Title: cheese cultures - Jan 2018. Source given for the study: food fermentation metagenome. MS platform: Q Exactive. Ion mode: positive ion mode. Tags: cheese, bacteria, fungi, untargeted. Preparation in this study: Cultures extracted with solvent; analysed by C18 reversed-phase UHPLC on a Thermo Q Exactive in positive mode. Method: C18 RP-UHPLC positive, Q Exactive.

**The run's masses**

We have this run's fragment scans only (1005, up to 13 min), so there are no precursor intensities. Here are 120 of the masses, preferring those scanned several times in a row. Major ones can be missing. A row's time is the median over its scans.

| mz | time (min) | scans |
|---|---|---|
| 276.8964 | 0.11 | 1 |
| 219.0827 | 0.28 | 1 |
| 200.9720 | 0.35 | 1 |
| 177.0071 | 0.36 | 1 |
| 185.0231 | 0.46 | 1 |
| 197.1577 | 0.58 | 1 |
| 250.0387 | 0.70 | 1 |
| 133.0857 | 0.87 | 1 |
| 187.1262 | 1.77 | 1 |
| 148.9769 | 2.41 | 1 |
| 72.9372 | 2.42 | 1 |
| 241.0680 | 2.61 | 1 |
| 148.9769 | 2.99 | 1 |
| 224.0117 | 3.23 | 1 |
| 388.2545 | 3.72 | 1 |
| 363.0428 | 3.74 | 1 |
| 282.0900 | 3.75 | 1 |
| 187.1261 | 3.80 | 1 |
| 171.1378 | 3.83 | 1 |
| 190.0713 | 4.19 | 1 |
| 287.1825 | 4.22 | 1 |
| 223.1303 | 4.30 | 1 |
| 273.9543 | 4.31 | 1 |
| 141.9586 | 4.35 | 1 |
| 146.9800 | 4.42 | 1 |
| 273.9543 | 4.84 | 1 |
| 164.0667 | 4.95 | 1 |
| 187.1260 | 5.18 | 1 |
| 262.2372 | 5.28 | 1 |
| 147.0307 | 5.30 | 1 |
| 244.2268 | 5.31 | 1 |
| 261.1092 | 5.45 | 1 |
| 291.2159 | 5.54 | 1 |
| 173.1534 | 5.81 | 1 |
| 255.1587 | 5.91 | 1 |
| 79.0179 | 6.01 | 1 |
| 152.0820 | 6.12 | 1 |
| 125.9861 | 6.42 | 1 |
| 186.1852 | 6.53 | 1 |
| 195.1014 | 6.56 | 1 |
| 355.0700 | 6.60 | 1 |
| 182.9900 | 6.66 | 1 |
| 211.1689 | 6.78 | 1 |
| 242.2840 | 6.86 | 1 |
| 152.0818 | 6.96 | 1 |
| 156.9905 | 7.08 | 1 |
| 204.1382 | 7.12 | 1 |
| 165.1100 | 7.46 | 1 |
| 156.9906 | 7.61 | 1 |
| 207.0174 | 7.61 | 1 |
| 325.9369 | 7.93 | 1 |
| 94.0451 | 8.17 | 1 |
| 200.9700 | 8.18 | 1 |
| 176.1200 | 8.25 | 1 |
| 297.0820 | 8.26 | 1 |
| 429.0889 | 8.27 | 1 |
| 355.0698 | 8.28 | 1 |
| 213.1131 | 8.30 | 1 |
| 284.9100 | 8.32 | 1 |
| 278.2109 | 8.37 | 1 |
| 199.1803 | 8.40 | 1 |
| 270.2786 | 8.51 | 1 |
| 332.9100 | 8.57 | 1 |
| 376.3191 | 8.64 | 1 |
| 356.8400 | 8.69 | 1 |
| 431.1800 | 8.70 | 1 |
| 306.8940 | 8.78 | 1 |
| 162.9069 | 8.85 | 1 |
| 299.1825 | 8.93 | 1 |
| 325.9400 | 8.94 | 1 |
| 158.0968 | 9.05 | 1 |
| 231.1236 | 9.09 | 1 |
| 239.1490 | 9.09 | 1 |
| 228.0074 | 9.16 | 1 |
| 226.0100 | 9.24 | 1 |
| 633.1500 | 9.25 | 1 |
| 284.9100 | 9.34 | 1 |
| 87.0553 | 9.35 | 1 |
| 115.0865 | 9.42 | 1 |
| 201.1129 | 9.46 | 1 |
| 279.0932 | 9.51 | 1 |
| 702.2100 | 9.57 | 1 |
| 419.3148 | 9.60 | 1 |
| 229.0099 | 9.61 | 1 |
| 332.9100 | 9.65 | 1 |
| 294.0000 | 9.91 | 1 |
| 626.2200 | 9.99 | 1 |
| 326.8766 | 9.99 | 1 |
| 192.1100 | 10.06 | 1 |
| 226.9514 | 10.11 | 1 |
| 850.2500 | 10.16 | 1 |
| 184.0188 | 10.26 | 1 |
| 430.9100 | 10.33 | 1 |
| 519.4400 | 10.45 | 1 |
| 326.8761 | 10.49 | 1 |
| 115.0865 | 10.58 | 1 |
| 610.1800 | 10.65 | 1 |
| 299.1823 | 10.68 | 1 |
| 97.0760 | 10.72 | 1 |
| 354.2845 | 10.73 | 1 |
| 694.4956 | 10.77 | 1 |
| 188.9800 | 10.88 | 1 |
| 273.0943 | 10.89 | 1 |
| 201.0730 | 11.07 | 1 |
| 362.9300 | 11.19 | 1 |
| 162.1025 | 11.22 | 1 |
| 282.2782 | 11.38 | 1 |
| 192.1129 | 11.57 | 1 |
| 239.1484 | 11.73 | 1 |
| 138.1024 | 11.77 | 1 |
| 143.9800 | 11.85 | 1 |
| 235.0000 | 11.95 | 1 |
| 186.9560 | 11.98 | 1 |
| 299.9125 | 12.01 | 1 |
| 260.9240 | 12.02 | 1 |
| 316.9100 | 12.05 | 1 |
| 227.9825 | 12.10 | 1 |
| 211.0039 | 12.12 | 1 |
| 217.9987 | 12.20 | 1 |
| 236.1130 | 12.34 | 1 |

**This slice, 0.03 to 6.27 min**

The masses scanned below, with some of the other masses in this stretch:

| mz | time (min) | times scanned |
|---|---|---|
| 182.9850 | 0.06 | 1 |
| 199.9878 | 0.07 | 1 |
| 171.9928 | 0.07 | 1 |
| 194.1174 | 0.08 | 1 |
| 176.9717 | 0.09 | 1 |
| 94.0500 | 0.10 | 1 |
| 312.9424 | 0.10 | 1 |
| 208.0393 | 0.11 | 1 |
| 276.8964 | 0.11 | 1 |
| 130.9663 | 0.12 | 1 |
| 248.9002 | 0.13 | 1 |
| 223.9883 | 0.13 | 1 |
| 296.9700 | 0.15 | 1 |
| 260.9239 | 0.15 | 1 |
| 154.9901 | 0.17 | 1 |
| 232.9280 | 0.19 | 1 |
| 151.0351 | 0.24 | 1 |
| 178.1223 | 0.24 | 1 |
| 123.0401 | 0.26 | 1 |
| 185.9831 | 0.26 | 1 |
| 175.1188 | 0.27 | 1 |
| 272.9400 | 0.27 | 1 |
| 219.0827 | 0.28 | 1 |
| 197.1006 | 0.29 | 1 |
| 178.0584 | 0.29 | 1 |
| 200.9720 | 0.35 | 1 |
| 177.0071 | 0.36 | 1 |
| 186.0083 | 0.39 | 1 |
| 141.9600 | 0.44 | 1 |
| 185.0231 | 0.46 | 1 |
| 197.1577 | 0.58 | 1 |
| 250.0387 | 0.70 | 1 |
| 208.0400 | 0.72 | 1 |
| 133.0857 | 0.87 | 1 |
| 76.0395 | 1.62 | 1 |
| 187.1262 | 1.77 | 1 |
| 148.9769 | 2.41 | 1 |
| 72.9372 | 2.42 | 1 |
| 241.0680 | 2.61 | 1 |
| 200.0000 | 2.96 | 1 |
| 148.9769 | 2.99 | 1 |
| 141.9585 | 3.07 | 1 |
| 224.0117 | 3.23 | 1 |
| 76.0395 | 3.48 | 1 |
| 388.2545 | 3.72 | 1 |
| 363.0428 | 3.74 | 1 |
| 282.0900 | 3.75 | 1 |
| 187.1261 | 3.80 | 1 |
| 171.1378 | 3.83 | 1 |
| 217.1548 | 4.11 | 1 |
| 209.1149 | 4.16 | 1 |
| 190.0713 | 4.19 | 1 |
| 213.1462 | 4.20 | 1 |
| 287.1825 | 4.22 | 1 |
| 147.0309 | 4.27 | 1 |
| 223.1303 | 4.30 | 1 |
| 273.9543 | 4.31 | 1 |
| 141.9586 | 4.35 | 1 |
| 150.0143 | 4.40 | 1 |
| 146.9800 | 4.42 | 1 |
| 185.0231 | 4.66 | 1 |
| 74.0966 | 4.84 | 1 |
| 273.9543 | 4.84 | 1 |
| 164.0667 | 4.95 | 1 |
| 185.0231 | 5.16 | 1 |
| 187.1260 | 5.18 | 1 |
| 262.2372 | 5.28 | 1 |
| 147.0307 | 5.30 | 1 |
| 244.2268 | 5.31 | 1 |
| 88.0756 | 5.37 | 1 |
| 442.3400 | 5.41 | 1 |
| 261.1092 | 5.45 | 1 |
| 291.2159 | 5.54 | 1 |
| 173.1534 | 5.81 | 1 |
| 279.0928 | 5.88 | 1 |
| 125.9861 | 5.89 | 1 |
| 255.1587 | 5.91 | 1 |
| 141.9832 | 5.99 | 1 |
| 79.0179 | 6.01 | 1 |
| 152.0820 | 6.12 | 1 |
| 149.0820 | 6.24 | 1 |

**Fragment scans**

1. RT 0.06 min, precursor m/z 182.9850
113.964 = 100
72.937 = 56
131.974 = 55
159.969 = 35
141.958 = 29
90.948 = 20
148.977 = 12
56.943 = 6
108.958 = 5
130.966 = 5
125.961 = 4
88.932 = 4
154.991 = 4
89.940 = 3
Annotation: Likely inorganic or metal-containing ion. (p = 0.80)

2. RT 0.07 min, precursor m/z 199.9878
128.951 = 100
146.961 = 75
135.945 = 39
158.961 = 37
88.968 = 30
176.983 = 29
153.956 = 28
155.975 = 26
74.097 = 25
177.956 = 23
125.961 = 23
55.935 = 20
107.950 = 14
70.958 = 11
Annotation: Likely inorganic or metal-containing ion. (p = 0.80)

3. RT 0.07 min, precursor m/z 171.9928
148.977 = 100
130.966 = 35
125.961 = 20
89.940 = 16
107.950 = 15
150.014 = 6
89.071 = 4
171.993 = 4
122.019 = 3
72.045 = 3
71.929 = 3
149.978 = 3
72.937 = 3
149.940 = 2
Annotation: Likely inorganic or metal-containing ion. (p = 0.80)

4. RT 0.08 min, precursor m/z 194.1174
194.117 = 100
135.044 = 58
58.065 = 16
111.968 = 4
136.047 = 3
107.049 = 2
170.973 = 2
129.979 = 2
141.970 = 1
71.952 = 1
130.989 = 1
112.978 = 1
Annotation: Tentatively (4-carboxyphenyl)methyl-trimethylazanium, C[N+](C)(C)Cc1ccc(C(=O)O)cc1 or a related isomer (C11H16NO2, [M]+). (p = 0.52).
Peaks:
194.117 C11H16NO2+ precursor
135.044 C8H7O2+ loss of C3H9N
107.049 C7H7O+ loss of C4H9NO
58.065 C3H8N+
Possible structures for C11H16NO2 [M]+ (probability):
(4-carboxyphenyl)methyl-trimethylazanium, C[N+](C)(C)Cc1ccc(C(=O)O)cc1, p=0.35
(3-carboxyphenyl)methyl-trimethylazanium, C[N+](C)(C)Cc1cccc(C(=O)O)c1, p=0.06
something else, p=0.59

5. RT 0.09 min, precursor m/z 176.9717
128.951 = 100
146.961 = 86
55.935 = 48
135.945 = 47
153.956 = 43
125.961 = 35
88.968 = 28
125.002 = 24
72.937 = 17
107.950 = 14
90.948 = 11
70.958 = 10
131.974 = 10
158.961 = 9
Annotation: Likely inorganic or metal-containing ion. (p = 0.80)

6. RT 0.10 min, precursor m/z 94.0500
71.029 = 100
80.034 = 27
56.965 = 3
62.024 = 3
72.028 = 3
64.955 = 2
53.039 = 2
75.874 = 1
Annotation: Ion formula probably C2H8NO3+. This ion alone may not settle the call. Some main peaks are unassigned, so the spectrum may be mixed.

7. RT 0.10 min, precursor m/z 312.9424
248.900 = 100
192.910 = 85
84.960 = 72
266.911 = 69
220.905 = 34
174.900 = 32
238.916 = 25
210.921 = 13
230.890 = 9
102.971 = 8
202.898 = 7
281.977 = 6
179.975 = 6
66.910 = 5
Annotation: Likely inorganic or metal-containing ion. (p = 0.80)

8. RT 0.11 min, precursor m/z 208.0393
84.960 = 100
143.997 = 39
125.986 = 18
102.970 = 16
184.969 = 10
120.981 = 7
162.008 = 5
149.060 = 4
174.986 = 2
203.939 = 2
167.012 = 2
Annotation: Probably not a sample metabolite as such: calcium adduct ion, CaC7H10N3O2+. (p = 0.80)

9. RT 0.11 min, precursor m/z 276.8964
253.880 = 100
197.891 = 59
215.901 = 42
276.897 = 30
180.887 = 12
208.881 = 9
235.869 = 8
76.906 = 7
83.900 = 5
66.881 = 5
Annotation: Likely inorganic or metal-containing ion. (p = 0.80)

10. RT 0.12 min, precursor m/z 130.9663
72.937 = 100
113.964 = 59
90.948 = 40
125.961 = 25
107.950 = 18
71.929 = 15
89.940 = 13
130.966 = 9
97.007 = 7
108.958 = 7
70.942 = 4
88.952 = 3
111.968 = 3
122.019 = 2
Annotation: Likely inorganic or metal-containing ion. (p = 0.80)

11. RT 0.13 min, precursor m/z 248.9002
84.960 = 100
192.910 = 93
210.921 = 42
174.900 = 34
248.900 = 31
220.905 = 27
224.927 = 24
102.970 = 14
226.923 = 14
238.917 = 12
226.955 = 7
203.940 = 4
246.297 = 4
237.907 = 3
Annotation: Likely inorganic or metal-containing ion. (p = 0.80)

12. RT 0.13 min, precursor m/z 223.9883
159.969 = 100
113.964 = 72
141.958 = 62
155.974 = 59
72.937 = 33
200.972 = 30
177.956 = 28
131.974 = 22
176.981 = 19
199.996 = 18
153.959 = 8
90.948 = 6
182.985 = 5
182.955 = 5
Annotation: Likely inorganic or metal-containing ion. (p = 0.80)

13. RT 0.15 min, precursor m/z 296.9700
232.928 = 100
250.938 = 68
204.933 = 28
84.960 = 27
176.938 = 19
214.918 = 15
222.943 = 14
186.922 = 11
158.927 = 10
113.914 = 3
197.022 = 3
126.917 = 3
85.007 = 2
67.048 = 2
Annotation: Likely inorganic or metal-containing ion. (p = 0.80)

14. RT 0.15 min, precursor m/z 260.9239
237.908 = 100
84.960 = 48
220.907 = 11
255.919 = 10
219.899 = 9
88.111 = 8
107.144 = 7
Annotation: Likely inorganic or metal-containing ion. (p = 0.80)

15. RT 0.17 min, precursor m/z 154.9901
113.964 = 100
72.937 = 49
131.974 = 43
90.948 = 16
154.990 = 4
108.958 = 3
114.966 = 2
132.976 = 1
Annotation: Likely inorganic or metal-containing ion. (p = 0.80)

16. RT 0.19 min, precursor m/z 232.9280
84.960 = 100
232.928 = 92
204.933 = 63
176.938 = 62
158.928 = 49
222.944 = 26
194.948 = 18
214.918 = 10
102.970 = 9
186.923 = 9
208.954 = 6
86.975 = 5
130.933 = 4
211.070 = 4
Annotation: Likely inorganic or metal-containing ion. (p = 0.80)

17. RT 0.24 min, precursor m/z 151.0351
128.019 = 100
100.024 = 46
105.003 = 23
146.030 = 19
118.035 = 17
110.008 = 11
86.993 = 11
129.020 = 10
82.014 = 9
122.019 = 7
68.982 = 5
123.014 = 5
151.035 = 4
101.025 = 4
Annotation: Probably not a sample metabolite as such: magnesium adduct ion, MgC5H7N2O2+. (p = 0.79)

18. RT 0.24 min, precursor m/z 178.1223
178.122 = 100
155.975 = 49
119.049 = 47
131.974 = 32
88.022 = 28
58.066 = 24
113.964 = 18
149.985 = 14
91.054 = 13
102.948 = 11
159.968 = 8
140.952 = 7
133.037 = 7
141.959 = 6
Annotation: The ion is C11H16NO+.

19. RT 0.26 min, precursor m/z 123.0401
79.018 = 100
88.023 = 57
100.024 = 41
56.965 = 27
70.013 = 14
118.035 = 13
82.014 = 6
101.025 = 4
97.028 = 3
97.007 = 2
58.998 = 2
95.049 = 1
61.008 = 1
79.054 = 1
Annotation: Probably not a sample metabolite as such: magnesium adduct ion, MgC4H7N2O+. This scan alone may not settle the call. (p = 0.85)

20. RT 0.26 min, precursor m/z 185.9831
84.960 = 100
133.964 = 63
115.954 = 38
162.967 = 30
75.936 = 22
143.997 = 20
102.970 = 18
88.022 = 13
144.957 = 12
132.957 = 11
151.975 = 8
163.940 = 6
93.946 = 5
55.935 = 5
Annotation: Likely inorganic or metal-containing ion. (p = 0.80)

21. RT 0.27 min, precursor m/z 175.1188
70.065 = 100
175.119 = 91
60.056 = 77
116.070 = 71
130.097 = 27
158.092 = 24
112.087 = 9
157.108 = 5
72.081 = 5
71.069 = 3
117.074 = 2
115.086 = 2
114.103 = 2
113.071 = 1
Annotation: [M+H]+, C6H14N4O2, N=C(N)NCCCC(N)C(=O)O, Arginine [level 2].
Peaks:
175.119 C6H15N4O2+ precursor
158.092 C6H12N3O2+ loss of NH3
157.108 C6H13N4O+ loss of H2O
130.097 C5H12N3O+ loss of CH3NO
116.070 C5H10NO2+ (*CCCC(N)C(=O)O)
115.086 C5H11N2O+ loss of CH4N2O
114.103 C5H12N3+ loss of CH3NO2
113.071 C5H9N2O+ loss of CH6N2O
112.087 C5H10N3+ loss of CH5NO2
72.081 C4H10N+
70.065 C4H8N+

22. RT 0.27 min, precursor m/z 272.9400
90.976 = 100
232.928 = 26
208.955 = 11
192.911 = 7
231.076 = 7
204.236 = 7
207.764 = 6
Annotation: Likely inorganic or metal-containing ion. (p = 0.65)

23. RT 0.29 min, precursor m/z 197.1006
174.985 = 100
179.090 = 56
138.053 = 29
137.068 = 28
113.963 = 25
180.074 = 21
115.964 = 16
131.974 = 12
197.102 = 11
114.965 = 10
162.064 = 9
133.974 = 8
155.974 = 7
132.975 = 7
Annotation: Elutes with scan 21, and the two masses fit one molecule, C6H14N4O2, as [M+H]+ there and [M+Na]+ here. The ion is then C6H14N4NaO2+.

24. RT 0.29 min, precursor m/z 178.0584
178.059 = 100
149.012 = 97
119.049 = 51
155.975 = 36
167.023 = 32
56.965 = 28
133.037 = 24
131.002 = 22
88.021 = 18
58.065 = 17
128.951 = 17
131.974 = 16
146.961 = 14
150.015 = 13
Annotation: The ion is C6H9N3NaO2+. This scan alone may not settle the call. Some main peaks are unassigned, so the spectrum may be mixed.

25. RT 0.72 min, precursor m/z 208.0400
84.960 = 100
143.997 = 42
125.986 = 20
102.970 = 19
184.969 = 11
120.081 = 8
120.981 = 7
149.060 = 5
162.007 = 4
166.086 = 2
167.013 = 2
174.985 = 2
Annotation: Probably not a sample metabolite as such: calcium adduct ion, CaC7H10N3O2+. (p = 0.80)

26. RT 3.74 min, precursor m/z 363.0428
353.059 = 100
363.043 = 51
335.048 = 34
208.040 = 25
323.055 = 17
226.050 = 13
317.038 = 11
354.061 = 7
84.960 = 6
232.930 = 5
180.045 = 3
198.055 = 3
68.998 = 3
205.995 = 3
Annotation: Precursor loses CO to 335.048, CH2O2 to 317.038.

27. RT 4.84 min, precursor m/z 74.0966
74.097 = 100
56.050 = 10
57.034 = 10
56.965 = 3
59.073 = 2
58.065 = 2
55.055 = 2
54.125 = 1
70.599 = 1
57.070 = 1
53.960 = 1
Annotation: C4H12N+; most likely C4H11N as [M+H]+. No structure assigned.

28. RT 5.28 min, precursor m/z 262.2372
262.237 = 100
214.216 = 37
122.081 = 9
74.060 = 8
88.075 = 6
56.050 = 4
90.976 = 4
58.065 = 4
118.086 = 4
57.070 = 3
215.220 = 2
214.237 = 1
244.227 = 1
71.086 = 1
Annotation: Tentatively N,N-bis(2-hydroxyethyl)decan-1-amine oxide, CCCCCCCCCC[N+]([O-])(CCO)CCO or a related isomer (C14H31NO3, [M+H]+). (p = 0.64).
Peaks:
262.237 C14H32NO3+ precursor
214.216 C13H28NO+ loss of CH4O2
122.081 C4H12NO3+
118.086 C5H12NO2+
88.075 C4H10NO+
74.060 C3H8NO+
58.065 C3H8N+
57.070 C4H9+
56.050 C3H6N+

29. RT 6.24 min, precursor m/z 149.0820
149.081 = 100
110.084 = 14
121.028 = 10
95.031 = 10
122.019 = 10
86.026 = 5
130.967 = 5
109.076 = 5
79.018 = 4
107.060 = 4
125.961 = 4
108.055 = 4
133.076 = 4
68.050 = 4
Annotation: Ion formula probably C7H9N4+. This spectrum alone may not be enough to confirm it.

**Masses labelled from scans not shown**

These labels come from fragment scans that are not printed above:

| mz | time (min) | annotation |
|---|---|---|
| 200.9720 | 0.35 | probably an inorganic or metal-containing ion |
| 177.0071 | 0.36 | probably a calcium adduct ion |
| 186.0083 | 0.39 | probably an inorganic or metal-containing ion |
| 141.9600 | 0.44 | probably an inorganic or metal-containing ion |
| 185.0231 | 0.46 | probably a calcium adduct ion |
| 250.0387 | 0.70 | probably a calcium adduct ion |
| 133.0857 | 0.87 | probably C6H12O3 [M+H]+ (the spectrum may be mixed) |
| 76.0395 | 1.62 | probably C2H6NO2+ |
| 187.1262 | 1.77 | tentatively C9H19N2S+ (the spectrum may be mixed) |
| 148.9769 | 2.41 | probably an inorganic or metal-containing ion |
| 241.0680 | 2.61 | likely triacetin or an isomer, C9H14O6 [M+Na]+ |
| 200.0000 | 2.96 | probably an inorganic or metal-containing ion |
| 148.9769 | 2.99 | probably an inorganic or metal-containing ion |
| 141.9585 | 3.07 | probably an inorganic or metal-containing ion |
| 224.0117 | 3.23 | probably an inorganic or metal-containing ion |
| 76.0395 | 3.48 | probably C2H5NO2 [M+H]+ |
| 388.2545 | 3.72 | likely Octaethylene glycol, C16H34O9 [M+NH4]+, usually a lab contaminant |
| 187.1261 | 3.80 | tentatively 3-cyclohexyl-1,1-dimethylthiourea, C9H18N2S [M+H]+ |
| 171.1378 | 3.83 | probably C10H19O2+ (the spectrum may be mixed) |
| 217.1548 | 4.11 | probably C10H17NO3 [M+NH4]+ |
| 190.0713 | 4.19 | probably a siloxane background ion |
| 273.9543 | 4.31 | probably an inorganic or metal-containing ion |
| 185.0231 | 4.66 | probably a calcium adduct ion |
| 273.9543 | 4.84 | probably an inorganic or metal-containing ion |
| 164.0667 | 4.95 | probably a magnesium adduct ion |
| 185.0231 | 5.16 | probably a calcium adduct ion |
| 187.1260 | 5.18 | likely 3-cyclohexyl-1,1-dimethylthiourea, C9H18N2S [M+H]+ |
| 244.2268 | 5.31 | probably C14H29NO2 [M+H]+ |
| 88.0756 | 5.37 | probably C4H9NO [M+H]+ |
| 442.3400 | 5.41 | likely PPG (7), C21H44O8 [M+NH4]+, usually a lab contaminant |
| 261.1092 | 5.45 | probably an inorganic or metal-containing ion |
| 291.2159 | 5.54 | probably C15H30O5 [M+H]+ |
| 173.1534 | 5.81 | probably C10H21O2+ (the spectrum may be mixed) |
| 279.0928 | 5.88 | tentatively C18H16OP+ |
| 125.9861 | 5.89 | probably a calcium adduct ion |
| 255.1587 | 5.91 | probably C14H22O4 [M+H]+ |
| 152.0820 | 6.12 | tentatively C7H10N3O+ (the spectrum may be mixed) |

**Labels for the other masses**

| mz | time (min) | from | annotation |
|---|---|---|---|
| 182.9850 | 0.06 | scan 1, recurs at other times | probably an inorganic or metal-containing ion (perhaps background, or a peak's tail) |
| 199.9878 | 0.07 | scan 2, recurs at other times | probably an inorganic or metal-containing ion (perhaps background, or a peak's tail) |
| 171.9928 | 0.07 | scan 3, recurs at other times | probably an inorganic or metal-containing ion (perhaps background, or a peak's tail) |
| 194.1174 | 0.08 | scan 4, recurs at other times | tentatively (4-carboxyphenyl)methyl-trimethylazanium or an isomer, C11H16NO2 [M]+, usually a lab contaminant (perhaps background, or a peak's tail) |
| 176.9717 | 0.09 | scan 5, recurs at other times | probably an inorganic or metal-containing ion (perhaps background, or a peak's tail) |
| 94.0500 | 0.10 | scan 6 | tentatively C2H8NO3+ (the spectrum may be mixed) |
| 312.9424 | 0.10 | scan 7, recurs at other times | probably an inorganic or metal-containing ion (perhaps background, or a peak's tail) |
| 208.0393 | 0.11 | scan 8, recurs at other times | probably a calcium adduct ion (perhaps background, or a peak's tail) |
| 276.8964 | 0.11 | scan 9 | probably an inorganic or metal-containing ion |
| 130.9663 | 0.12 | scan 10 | probably an inorganic or metal-containing ion |
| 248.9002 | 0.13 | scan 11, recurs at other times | probably an inorganic or metal-containing ion (perhaps background, or a peak's tail) |
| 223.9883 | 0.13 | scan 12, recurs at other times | probably an inorganic or metal-containing ion (perhaps background, or a peak's tail) |
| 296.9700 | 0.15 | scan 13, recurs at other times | probably an inorganic or metal-containing ion (perhaps background, or a peak's tail) |
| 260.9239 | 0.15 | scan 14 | probably an inorganic or metal-containing ion |
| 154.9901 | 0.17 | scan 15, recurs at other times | probably an inorganic or metal-containing ion (perhaps background, or a peak's tail) |
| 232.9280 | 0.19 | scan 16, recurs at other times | probably an inorganic or metal-containing ion (perhaps background, or a peak's tail) |
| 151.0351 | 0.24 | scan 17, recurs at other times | probably a magnesium adduct ion (perhaps background, or a peak's tail) |
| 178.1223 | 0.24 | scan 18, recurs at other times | probably C11H16NO+ (perhaps background, or a peak's tail) |
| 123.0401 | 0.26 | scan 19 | probably a magnesium adduct ion |
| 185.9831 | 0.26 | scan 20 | probably an inorganic or metal-containing ion |
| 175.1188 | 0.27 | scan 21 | putatively Arginine, C6H14N4O2 [M+H]+ |
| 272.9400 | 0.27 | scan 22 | probably an inorganic or metal-containing ion |
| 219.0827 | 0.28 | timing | probably [M+2Na-H]+ of the molecule that gives 175.1188 (putatively Arginine) |
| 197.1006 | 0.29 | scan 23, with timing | probably [M+Na]+ of the molecule that gives 175.1188 (putatively Arginine) |
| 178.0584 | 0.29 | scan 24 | probably C6H9N3NaO2+ (the spectrum may be mixed) |
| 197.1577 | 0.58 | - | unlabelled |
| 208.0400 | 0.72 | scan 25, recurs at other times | probably a calcium adduct ion (perhaps background, or a peak's tail) |
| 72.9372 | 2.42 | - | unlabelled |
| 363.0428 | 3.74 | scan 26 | unlabelled |
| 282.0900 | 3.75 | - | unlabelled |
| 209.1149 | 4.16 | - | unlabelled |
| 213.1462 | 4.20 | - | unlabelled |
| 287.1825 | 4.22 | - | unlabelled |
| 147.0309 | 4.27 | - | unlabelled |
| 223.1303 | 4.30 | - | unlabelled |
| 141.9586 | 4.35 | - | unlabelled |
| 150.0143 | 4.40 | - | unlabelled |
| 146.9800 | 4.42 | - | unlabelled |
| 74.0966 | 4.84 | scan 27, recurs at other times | probably C4H11N [M+H]+ (perhaps background, or a peak's tail) |
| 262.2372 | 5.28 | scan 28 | tentatively N,N-bis(2-hydroxyethyl)decan-1-amine oxide or an isomer, C14H31NO3 [M+H]+, usually a lab contaminant |
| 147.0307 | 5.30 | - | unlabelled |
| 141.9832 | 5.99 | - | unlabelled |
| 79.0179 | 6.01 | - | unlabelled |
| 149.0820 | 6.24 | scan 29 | tentatively C7H9N4+ |

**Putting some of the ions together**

- At 0.27 min, 3 masses probably come from one molecule, putatively Arginine (C6H14N4O2): 175.1188 [M+H]+, 197.1006 [M+Na]+ and 219.0827 [M+2Na-H]+.